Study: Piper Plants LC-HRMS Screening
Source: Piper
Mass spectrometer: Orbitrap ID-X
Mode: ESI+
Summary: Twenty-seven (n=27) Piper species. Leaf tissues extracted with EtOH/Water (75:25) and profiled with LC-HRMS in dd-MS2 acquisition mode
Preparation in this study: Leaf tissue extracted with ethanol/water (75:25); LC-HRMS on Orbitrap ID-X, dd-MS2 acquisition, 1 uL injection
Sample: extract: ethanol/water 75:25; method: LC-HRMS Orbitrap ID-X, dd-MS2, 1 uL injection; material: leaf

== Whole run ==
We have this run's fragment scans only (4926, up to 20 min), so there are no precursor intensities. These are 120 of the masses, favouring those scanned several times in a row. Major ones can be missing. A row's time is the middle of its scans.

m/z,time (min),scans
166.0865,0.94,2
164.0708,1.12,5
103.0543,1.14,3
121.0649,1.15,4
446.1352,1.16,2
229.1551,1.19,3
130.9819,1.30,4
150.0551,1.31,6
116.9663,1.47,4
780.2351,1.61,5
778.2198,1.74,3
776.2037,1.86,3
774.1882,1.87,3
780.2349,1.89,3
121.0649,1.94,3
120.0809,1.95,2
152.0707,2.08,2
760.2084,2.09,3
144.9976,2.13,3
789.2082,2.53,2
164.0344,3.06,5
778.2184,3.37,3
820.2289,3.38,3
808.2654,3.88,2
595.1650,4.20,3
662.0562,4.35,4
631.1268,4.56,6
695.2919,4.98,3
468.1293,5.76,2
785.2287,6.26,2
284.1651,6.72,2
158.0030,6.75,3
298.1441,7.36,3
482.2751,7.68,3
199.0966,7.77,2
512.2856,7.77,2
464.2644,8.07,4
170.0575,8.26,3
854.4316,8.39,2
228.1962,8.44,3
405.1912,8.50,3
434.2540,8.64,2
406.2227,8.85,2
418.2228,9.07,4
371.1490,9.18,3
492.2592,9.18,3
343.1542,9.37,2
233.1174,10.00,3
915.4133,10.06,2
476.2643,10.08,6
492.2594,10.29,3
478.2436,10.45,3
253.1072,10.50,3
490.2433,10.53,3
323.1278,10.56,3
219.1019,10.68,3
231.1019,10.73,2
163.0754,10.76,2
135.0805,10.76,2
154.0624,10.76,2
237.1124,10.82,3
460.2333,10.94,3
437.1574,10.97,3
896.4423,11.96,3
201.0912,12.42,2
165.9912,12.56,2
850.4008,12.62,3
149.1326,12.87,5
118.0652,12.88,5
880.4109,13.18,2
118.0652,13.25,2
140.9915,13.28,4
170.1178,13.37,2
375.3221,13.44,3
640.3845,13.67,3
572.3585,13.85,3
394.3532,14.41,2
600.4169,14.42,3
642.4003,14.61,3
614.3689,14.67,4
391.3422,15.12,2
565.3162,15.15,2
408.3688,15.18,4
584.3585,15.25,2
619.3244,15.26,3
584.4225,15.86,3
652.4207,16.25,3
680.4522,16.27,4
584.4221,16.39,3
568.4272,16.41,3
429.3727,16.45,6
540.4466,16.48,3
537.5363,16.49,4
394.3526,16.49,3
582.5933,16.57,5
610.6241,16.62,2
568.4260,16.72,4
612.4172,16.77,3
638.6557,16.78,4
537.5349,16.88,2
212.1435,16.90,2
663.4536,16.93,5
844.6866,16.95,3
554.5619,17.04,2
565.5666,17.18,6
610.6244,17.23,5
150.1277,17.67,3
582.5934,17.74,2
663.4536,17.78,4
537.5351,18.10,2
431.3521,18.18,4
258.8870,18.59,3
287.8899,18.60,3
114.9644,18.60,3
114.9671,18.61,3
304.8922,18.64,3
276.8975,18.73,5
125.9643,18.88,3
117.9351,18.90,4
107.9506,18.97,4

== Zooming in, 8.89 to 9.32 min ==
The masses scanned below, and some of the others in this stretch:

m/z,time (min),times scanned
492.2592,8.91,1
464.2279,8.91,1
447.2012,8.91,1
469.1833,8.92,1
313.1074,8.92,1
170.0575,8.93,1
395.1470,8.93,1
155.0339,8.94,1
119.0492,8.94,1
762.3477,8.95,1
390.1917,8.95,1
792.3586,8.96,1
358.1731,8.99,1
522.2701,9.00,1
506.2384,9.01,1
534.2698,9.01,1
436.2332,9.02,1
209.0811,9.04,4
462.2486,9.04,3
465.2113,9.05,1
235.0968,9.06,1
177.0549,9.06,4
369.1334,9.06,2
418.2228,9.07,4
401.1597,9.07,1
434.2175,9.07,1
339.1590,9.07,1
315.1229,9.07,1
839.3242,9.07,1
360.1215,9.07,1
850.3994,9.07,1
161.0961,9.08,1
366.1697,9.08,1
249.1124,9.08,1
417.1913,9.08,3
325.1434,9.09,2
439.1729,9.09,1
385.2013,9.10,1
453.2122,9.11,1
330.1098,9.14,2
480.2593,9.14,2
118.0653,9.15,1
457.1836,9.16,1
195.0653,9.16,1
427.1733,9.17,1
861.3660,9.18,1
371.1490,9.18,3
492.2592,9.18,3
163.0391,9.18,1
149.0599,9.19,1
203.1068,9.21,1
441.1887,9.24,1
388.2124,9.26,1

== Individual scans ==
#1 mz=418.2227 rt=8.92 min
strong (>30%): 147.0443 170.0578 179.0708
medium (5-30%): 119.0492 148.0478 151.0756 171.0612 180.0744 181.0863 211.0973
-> C23H32NO6+; most likely C23H28O6 as [M+NH4]+. No structure assigned. (p = 0.98).
Annotated peaks:
  119.0492 C8H7O+
  147.0443 C9H7O2+
  151.0756 C9H11O2+
  170.0578 C8H10O4+•
  179.0708 C10H11O3+
  181.0863 C10H13O3+
  211.0973 C11H15O4+

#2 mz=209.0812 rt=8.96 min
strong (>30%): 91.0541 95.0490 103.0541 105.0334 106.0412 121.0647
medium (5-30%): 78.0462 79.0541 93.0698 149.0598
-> Composition C11H13O4+; not identified further. (p = 1.00).
Annotated peaks:
  78.0462 C6H6+•
  79.0541 C6H7+
  91.0541 C7H7+
  93.0698 C7H9+
  95.0490 C6H7O+
  103.0541 C8H7+
  105.0334 C7H5O+
  106.0412 C7H6O+•
  121.0647 C8H9O+ loss of C3H4O3
  149.0598 C9H9O2+ loss of C2H4O2

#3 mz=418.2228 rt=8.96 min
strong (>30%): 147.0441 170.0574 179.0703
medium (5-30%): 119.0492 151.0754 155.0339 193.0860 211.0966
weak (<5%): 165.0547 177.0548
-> C23H32NO6+; most likely C23H28O6 as [M+NH4]+. No structure assigned. (p = 0.99).
Annotated peaks:
  119.0492 C8H7O+
  147.0441 C9H7O2+
  151.0754 C9H11O2+
  155.0339 C7H7O4+
  165.0547 C9H9O3+
  170.0574 C8H10O4+•
  177.0548 C10H9O3+
  179.0703 C10H11O3+
  193.0860 C11H13O3+
  211.0966 C11H15O4+

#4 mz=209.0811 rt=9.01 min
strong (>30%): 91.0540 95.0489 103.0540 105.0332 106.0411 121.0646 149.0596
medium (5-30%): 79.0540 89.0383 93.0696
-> Composition C11H13O4+; not identified further. (p = 1.00).
Annotated peaks:
  79.0540 C6H7+
  89.0383 C7H5+
  91.0540 C7H7+
  93.0696 C7H9+
  95.0489 C6H7O+
  103.0540 C8H7+
  105.0332 C7H5O+
  106.0411 C7H6O+•
  121.0646 C8H9O+ loss of C3H4O3
  149.0596 C9H9O2+ loss of C2H4O2

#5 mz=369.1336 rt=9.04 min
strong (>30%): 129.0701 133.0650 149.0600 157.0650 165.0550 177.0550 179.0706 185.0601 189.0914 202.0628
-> C21H21O6+; most likely C21H20O6 as [M+H]+. No structure assigned. (p = 0.84).
Annotated peaks:
  129.0701 C10H9+
  133.0650 C9H9O+
  149.0600 C9H9O2+
  157.0650 C11H9O+
  165.0550 C9H9O3+
  177.0550 C10H9O3+
  179.0706 C10H11O3+
  185.0601 C12H9O2+
  189.0914 C12H13O2+
  202.0628 C12H10O3+•

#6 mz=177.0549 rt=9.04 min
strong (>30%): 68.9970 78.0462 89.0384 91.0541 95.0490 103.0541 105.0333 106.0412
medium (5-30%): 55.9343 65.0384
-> Composition C10H9O3+; not identified further. (p = 1.00).
Annotated peaks:
  65.0384 C5H5+
  68.9970 C3HO2+
  78.0462 C6H6+•
  89.0384 C7H5+ loss of C3H4O3
  91.0541 C7H7+ loss of C3H2O3
  95.0490 C6H7O+ loss of C4H2O2
  103.0541 C8H7+ loss of C2H2O3
  105.0333 C7H5O+ loss of C3H4O2
  106.0412 C7H6O+•

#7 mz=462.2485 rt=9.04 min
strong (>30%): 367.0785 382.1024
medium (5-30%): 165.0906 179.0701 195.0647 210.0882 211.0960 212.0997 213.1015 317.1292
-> Composition C25H36NO7+; not identified further. A better scan would help confirm this. Much of the strong signal is not assigned to this ion.

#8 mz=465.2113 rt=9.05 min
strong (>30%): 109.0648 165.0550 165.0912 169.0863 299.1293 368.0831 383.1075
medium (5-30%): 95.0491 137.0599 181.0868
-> C24H33O9+; most likely C24H32O9 as [M+H]+. No structure assigned. (p = 0.78).
Annotated peaks:
  95.0491 C6H7O+
  109.0648 C7H9O+
  137.0599 C8H9O2+
  165.0550 C9H9O3+
  165.0912 C10H13O2+
  169.0863 C9H13O3+

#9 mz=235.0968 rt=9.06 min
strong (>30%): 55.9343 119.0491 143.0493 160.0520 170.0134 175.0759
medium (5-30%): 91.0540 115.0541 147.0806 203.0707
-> Composition C13H15O4+; not identified further. May be an in-source fragment. (p = 0.99).
Annotated peaks:
  91.0540 C7H7+
  115.0541 C9H7+
  119.0491 C8H7O+
  143.0493 C10H7O+ loss of C3H8O3
  147.0806 C10H11O+ loss of C3H4O3
  160.0520 C10H8O2+•
  175.0759 C11H11O2+ loss of C2H4O2
  203.0707 C12H11O3+ loss of CH4O

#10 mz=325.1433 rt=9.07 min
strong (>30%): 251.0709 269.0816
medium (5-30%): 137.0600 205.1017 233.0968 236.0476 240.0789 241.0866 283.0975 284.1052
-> Composition C20H21O4+; not identified further. (p = 1.00).
Annotated peaks:
  137.0600 C8H9O2+
  205.1017 C16H13+
  233.0968 C17H13O+ loss of C3H8O3
  236.0476 C15H8O3+•
  241.0866 C15H13O3+ loss of C5H8O
  251.0709 C16H11O3+ loss of C4H10O
  269.0816 C16H13O4+ loss of C4H8

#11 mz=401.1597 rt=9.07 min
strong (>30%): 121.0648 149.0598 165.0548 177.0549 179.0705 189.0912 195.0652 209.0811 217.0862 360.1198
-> [M+H]+ of C22H24O7; a weak lead is C=CCC12C=C(OC)C(=O)C(OC)=C1OC(c1cc(OC)c3c(c1)OCO3)C2C or something close to it. (p = 0.50).
Annotated peaks:
  121.0648 C8H9O+
  149.0598 C9H9O2+
  165.0548 C9H9O3+
  177.0549 C10H9O3+
  179.0705 C10H11O3+
  189.0912 C12H13O2+
  195.0652 C10H11O4+
  209.0811 C11H13O4+
  217.0862 C13H13O3+
  360.1198 C19H20O7+•
Chance of each structure for C22H24O7 [M+H]+:
  C=CCC12C=C(OC)C(=O)C(OC)=C1OC(c1cc(OC)c3c(c1)OCO3)C2C (5%)
  C=CCOc1c(OC)cc2c(c1OC)OC(c1cc(OC)c3c(c1)OCO3)C2C (5%)
  not listed (90%)

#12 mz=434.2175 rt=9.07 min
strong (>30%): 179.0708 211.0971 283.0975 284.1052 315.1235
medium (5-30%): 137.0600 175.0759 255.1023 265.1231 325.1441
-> C23H32NO7+; most likely C23H28O7 as [M+NH4]+. No structure assigned. (p = 1.00).
Annotated peaks:
  137.0600 C8H9O2+
  175.0759 C11H11O2+
  179.0708 C10H11O3+
  211.0971 C11H15O4+
  255.1023 C16H15O3+
  325.1441 C20H21O4+

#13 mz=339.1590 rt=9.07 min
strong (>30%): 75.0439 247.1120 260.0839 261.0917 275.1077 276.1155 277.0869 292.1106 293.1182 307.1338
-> Best ion formula, uncertain: C21H23O4+.

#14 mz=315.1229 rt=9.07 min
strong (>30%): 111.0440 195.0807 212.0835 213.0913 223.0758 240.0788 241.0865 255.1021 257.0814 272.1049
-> C18H19O5+; most likely C18H18O5 as [M+H]+. No structure assigned. (p = 0.84).
Annotated peaks:
  111.0440 C6H7O2+
  195.0807 C14H11O+
  212.0835 C14H12O2+•
  213.0913 C14H13O2+
  223.0758 C15H11O2+ loss of C3H8O3
  240.0788 C15H12O3+•
  241.0865 C15H13O3+ loss of C3H6O2
  255.1021 C16H15O3+ loss of C2H4O2
  257.0814 C15H13O4+ loss of C3H6O
  272.1049 C16H16O4+•
Chance of each structure for C18H18O5 [M+H]+:
  COC1=CC(=CC=C2C=C(OC)C(=O)C(OC)=C2)C=C(C)C1=O (5%)
  COC1=CC(=O)C(C=Cc2cc(C)c(OC)c(OC)c2)=CC1=O (5%)
  Stemofuran p, COc1cc(OC)c(C)c(-c2cc3c(O)cc(OC)cc3o2)c1 (3%)
  not listed (87%)

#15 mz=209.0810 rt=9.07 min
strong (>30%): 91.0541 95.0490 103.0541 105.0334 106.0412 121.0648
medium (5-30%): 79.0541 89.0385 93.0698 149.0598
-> Composition C11H13O4+; not identified further. May be an in-source fragment. (p = 1.00).
Annotated peaks:
  79.0541 C6H7+
  89.0385 C7H5+
  91.0541 C7H7+
  93.0698 C7H9+
  95.0490 C6H7O+
  103.0541 C8H7+
  105.0334 C7H5O+
  106.0412 C7H6O+•
  121.0648 C8H9O+ loss of C3H4O3
  149.0598 C9H9O2+ loss of C2H4O2

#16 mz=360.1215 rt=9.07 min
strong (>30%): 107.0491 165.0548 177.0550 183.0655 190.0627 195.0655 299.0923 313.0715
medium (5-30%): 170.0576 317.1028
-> Reads as calcium adduct ion (CaC13H24N2O7+). (p = 0.58)

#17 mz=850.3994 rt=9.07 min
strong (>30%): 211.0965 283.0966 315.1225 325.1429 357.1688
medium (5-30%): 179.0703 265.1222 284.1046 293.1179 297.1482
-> Appears at about the same time as scan 12, and the two masses fit one molecule, C23H28O7, as [M+NH4]+ there and [2M+NH4]+ here. That would make the ion C46H60NO14+.
Annotated peaks:
  179.0703 C10H11O3+
  211.0965 C11H15O4+
  265.1222 C18H17O2+
  283.0966 C17H15O4+
  284.1046 C17H16O4+•
  293.1179 C19H17O3+
  297.1482 C19H21O3+
  315.1225 C18H19O5+
  325.1429 C20H21O4+
  357.1688 C21H25O5+

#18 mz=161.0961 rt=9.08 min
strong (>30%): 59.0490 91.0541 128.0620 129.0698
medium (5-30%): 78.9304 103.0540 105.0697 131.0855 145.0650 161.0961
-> Composition C11H13O+; not identified further. (p = 1.00).
Annotated peaks:
  59.0490 C3H7O+
  91.0541 C7H7+ loss of C4H6O
  103.0540 C8H7+ loss of C3H6O
  105.0697 C8H9+ loss of C3H4O
  128.0620 C10H8+•
  129.0698 C10H9+ loss of CH4O
  131.0855 C10H11+ loss of CH2O
  145.0650 C10H9O+ loss of CH4
  161.0961 precursor

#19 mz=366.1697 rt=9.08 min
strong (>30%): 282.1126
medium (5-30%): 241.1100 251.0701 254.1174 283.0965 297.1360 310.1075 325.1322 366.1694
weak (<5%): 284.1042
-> Best ion formula, uncertain: C22H24NO4+. (p = 0.59).
Annotated peaks:
  251.0701 C16H11O3+
  254.1174 C16H16NO2+
  282.1126 C17H16NO3+ loss of C5H8O
  283.0965 C17H15O4+ loss of C5H9N
  297.1360 C18H19NO3+•
  310.1075 C18H16NO4+ loss of C4H8
  366.1694 precursor

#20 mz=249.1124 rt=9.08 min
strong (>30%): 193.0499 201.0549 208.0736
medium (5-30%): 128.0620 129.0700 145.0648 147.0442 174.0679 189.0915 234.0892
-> C14H17O4+; most likely C14H16O4 as [M+H]+. No structure assigned. (p = 0.84).
Annotated peaks:
  128.0620 C10H8+•
  129.0700 C10H9+
  145.0648 C10H9O+
  147.0442 C9H7O2+
  174.0679 C11H10O2+•
  189.0915 C12H13O2+ loss of C2H4O2
  193.0499 C10H9O4+ loss of C4H8
  201.0549 C12H9O3+
  208.0736 C11H12O4+•
  234.0892 C13H14O4+•

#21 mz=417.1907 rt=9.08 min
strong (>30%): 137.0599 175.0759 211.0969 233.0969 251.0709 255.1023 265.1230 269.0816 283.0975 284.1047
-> C23H29O7+; most likely C23H28O7 as [M+H]+. No structure assigned. (p = 0.80).
Annotated peaks:
  137.0599 C8H9O2+
  175.0759 C11H11O2+
  211.0969 C11H15O4+
  255.1023 C16H15O3+
  265.1230 C18H17O2+
  269.0816 C16H13O4+
  284.1047 C17H16O4+•
Chance of each structure for C23H28O7 [M+H]+:
  C=CCC12C=C(OC)C(OC(C)=O)C(OC)(C1=O)C(c1ccc(O)c(OC)c1)C2C (14%)
  not listed (86%)

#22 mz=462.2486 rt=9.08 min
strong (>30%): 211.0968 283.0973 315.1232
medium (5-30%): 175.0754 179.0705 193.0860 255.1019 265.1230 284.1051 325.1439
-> C25H36NO7+; most likely C25H32O7 as [M+NH4]+. No structure assigned. (p = 0.92).
Annotated peaks:
  175.0754 C11H11O2+
  179.0705 C10H11O3+
  193.0860 C11H13O3+
  211.0968 C11H15O4+
  255.1019 C16H15O3+
  284.1051 C17H16O4+•
  315.1232 C18H19O5+

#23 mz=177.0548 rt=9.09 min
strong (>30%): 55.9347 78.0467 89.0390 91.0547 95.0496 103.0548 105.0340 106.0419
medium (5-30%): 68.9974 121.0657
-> Composition C10H9O3+; not identified further. May be an in-source fragment. (p = 1.00).
Annotated peaks:
  68.9974 C3HO2+
  78.0467 C6H6+•
  89.0390 C7H5+ loss of C3H4O3
  91.0547 C7H7+ loss of C3H2O3
  95.0496 C6H7O+ loss of C4H2O2
  103.0548 C8H7+ loss of C2H2O3
  105.0340 C7H5O+ loss of C3H4O2
  106.0419 C7H6O+•
  121.0657 C8H9O+ loss of C2O2

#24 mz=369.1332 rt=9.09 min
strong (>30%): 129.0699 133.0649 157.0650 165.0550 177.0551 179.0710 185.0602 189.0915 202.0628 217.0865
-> C21H21O6+; most likely C21H20O6 as [M+H]+. No structure assigned. (p = 0.84).
Annotated peaks:
  129.0699 C10H9+
  133.0649 C9H9O+
  157.0650 C11H9O+
  165.0550 C9H9O3+
  177.0551 C10H9O3+
  179.0710 C10H11O3+
  185.0602 C12H9O2+
  189.0915 C12H13O2+
  202.0628 C12H10O3+•
  217.0865 C13H13O3+

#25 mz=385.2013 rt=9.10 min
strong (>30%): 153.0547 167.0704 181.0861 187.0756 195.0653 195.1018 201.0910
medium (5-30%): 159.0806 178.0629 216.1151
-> Best ion formula, uncertain: C23H29O5+. (p = 0.83).
Annotated peaks:
  153.0547 C8H9O3+
  159.0806 C11H11O+
  167.0704 C9H11O3+
  178.0629 C10H10O3+•
  181.0861 C10H13O3+
  187.0756 C12H11O2+
  195.0653 C10H11O4+
  195.1018 C11H15O3+
  201.0910 C13H13O2+
  216.1151 C14H16O2+•

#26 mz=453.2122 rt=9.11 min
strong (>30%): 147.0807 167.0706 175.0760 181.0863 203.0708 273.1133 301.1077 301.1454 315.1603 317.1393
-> Best ion formula, uncertain: C23H33O9+. (p = 0.81).
Annotated peaks:
  147.0807 C10H11O+
  167.0706 C9H11O3+
  175.0760 C11H11O2+
  181.0863 C10H13O3+
  203.0708 C12H11O3+

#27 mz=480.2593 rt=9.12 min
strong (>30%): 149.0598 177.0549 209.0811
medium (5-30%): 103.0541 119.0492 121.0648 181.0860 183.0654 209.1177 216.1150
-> C25H38NO8+; most likely C25H34O8 as [M+NH4]+. No structure assigned. (p = 0.95).
Annotated peaks:
  103.0541 C8H7+
  119.0492 C8H7O+
  121.0648 C8H9O+
  149.0598 C9H9O2+
  177.0549 C10H9O3+
  181.0860 C10H13O3+
  183.0654 C9H11O4+
  209.0811 C11H13O4+
  209.1177 C12H17O3+

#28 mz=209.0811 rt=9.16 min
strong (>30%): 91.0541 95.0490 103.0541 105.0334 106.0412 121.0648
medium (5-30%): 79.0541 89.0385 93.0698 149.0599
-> Composition C11H13O4+; not identified further. May be an in-source fragment. (p = 1.00).
Annotated peaks:
  79.0541 C6H7+
  89.0385 C7H5+
  91.0541 C7H7+
  93.0698 C7H9+
  95.0490 C6H7O+
  103.0541 C8H7+
  105.0334 C7H5O+
  106.0412 C7H6O+•
  121.0648 C8H9O+ loss of C3H4O3
  149.0599 C9H9O2+ loss of C2H4O2

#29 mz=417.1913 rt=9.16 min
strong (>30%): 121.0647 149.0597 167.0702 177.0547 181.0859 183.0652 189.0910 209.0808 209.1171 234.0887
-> C23H29O7+; most likely C23H28O7 as [M+H]+. No structure assigned. (p = 0.83).
Annotated peaks:
  121.0647 C8H9O+
  149.0597 C9H9O2+
  167.0702 C9H11O3+
  177.0547 C10H9O3+
  181.0859 C10H13O3+
  183.0652 C9H11O4+
  189.0910 C12H13O2+
  209.0808 C11H13O4+
  209.1171 C12H17O3+
  234.0887 C13H14O4+•

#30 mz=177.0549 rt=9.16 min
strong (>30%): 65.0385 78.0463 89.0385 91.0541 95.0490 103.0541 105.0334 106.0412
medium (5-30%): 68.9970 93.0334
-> Composition C10H9O3+; not identified further. May be an in-source fragment. (p = 1.00).
Annotated peaks:
  65.0385 C5H5+
  68.9970 C3HO2+
  78.0463 C6H6+•
  89.0385 C7H5+ loss of C3H4O3
  91.0541 C7H7+ loss of C3H2O3
  93.0334 C6H5O+ loss of C4H4O2
  95.0490 C6H7O+ loss of C4H2O2
  103.0541 C8H7+ loss of C2H2O3
  105.0334 C7H5O+ loss of C3H4O2
  106.0412 C7H6O+•

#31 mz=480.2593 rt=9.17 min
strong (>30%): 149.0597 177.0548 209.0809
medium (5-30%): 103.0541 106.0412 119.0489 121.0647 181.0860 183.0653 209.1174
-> C25H38NO8+; most likely C25H34O8 as [M+NH4]+. No structure assigned. (p = 0.95).
Annotated peaks:
  103.0541 C8H7+
  119.0489 C8H7O+
  121.0647 C8H9O+
  149.0597 C9H9O2+
  177.0548 C10H9O3+
  181.0860 C10H13O3+
  183.0653 C9H11O4+
  209.0809 C11H13O4+
  209.1174 C12H17O3+

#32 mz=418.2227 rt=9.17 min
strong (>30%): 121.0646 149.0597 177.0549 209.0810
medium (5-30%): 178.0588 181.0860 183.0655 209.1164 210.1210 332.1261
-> Best ion formula, uncertain: C23H32NO6+. (p = 0.89).
Annotated peaks:
  121.0646 C8H9O+
  149.0597 C9H9O2+
  177.0549 C10H9O3+
  181.0860 C10H13O3+
  183.0655 C9H11O4+
  209.0810 C11H13O4+
  209.1164 C12H17O3+
  332.1261 C18H20O6+•

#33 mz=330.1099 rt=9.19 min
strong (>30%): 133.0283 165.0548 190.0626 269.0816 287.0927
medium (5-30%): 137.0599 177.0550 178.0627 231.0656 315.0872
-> Formula candidates: C14H21NO6P+, score 0.68. Under C14H21NO6P+: assigned ions: 190.0626 C7H13NO3P+, 178.0627 C6H13NO3P+, 177.0550 C10H9O3+, 165.0548 C9H9O3+, 137.0599 C8H9O2+, 133.0283 C8H5O2+.

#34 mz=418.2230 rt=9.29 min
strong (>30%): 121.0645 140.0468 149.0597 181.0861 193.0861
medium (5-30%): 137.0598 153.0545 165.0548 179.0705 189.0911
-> C23H32NO6+; most likely C23H28O6 as [M+NH4]+. No structure assigned. (p = 0.98).
Annotated peaks:
  121.0645 C8H9O+
  137.0598 C8H9O2+
  140.0468 C7H8O3+•
  149.0597 C9H9O2+
  153.0545 C8H9O3+
  165.0548 C9H9O3+
  179.0705 C10H11O3+
  181.0861 C10H13O3+
  189.0911 C12H13O2+
  193.0861 C11H13O3+

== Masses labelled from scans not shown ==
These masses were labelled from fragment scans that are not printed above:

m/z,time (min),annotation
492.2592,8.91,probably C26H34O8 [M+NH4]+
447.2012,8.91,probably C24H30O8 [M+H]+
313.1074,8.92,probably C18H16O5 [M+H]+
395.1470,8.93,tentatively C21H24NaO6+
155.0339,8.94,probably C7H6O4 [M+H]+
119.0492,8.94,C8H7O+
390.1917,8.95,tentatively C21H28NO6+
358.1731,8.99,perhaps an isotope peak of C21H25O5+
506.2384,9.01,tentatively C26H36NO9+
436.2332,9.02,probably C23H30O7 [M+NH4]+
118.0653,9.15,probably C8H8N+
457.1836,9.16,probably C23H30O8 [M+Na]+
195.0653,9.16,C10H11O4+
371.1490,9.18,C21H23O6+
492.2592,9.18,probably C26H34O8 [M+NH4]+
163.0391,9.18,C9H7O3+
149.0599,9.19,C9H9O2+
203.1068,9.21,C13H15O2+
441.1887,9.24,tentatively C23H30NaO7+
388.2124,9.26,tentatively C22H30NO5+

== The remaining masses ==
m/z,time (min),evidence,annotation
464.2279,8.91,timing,probably [M+NH4]+ of the molecule that gives 447.2012 (C24H30O8)
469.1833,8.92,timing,probably [M+Na]+ of the molecule that gives 447.2012 (C24H30O8)
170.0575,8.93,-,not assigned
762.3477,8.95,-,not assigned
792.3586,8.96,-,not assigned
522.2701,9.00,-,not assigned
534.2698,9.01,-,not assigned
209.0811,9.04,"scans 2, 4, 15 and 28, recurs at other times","C11H13O4+ (perhaps background, or a peak's tail)"
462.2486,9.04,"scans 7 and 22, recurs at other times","probably C25H32O7 [M+NH4]+ (perhaps background, or a peak's tail)"
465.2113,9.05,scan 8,probably C24H32O9 [M+H]+
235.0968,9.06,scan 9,C13H15O4+
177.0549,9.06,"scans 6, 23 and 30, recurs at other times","C10H9O3+ (perhaps background, or a peak's tail)"
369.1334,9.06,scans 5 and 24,probably C21H20O6 [M+H]+
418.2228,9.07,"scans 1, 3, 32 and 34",probably C23H28O6 [M+NH4]+
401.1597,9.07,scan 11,"tentatively C=CCC12C=C(OC)C(=O)C(OC)=C1OC(c1cc(OC)c3c(c1)OCO3)C2C or an isomer, C22H24O7 [M+H]+"
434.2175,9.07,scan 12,probably C23H28O7 [M+NH4]+
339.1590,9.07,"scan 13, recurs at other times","tentatively C21H23O4+ (perhaps background, or a peak's tail)"
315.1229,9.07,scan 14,probably C18H18O5 [M+H]+
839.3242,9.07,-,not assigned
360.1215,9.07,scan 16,probably a calcium adduct ion
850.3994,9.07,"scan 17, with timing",probably [2M+NH4]+ of the molecule that gives 434.2175 (C23H28O7)
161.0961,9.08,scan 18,C11H13O+
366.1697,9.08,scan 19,tentatively C22H24NO4+
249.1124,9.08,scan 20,probably C14H16O4 [M+H]+
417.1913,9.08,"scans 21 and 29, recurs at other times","probably C23H28O7 [M+H]+ (perhaps background, or a peak's tail)"
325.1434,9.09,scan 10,C20H21O4+
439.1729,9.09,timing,probably [M+Na]+ of the molecule that gives 434.2175 (C23H28O7)
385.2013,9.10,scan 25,tentatively C23H29O5+
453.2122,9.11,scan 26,tentatively C23H33O9+
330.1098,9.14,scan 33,not assigned
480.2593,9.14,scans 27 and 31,probably C25H34O8 [M+NH4]+
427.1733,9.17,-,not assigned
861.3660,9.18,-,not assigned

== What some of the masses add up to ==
- At 8.91 min, 3 masses probably come from one molecule, C24H30O8: 447.2012 [M+H]+, 469.1833 [M+Na]+ and 464.2279 [M+NH4]+.
- At 9.07 min, 3 masses probably come from one molecule, C23H28O7: 434.2175 [M+NH4]+, 439.1729 [M+Na]+ and 850.3994 [2M+NH4]+.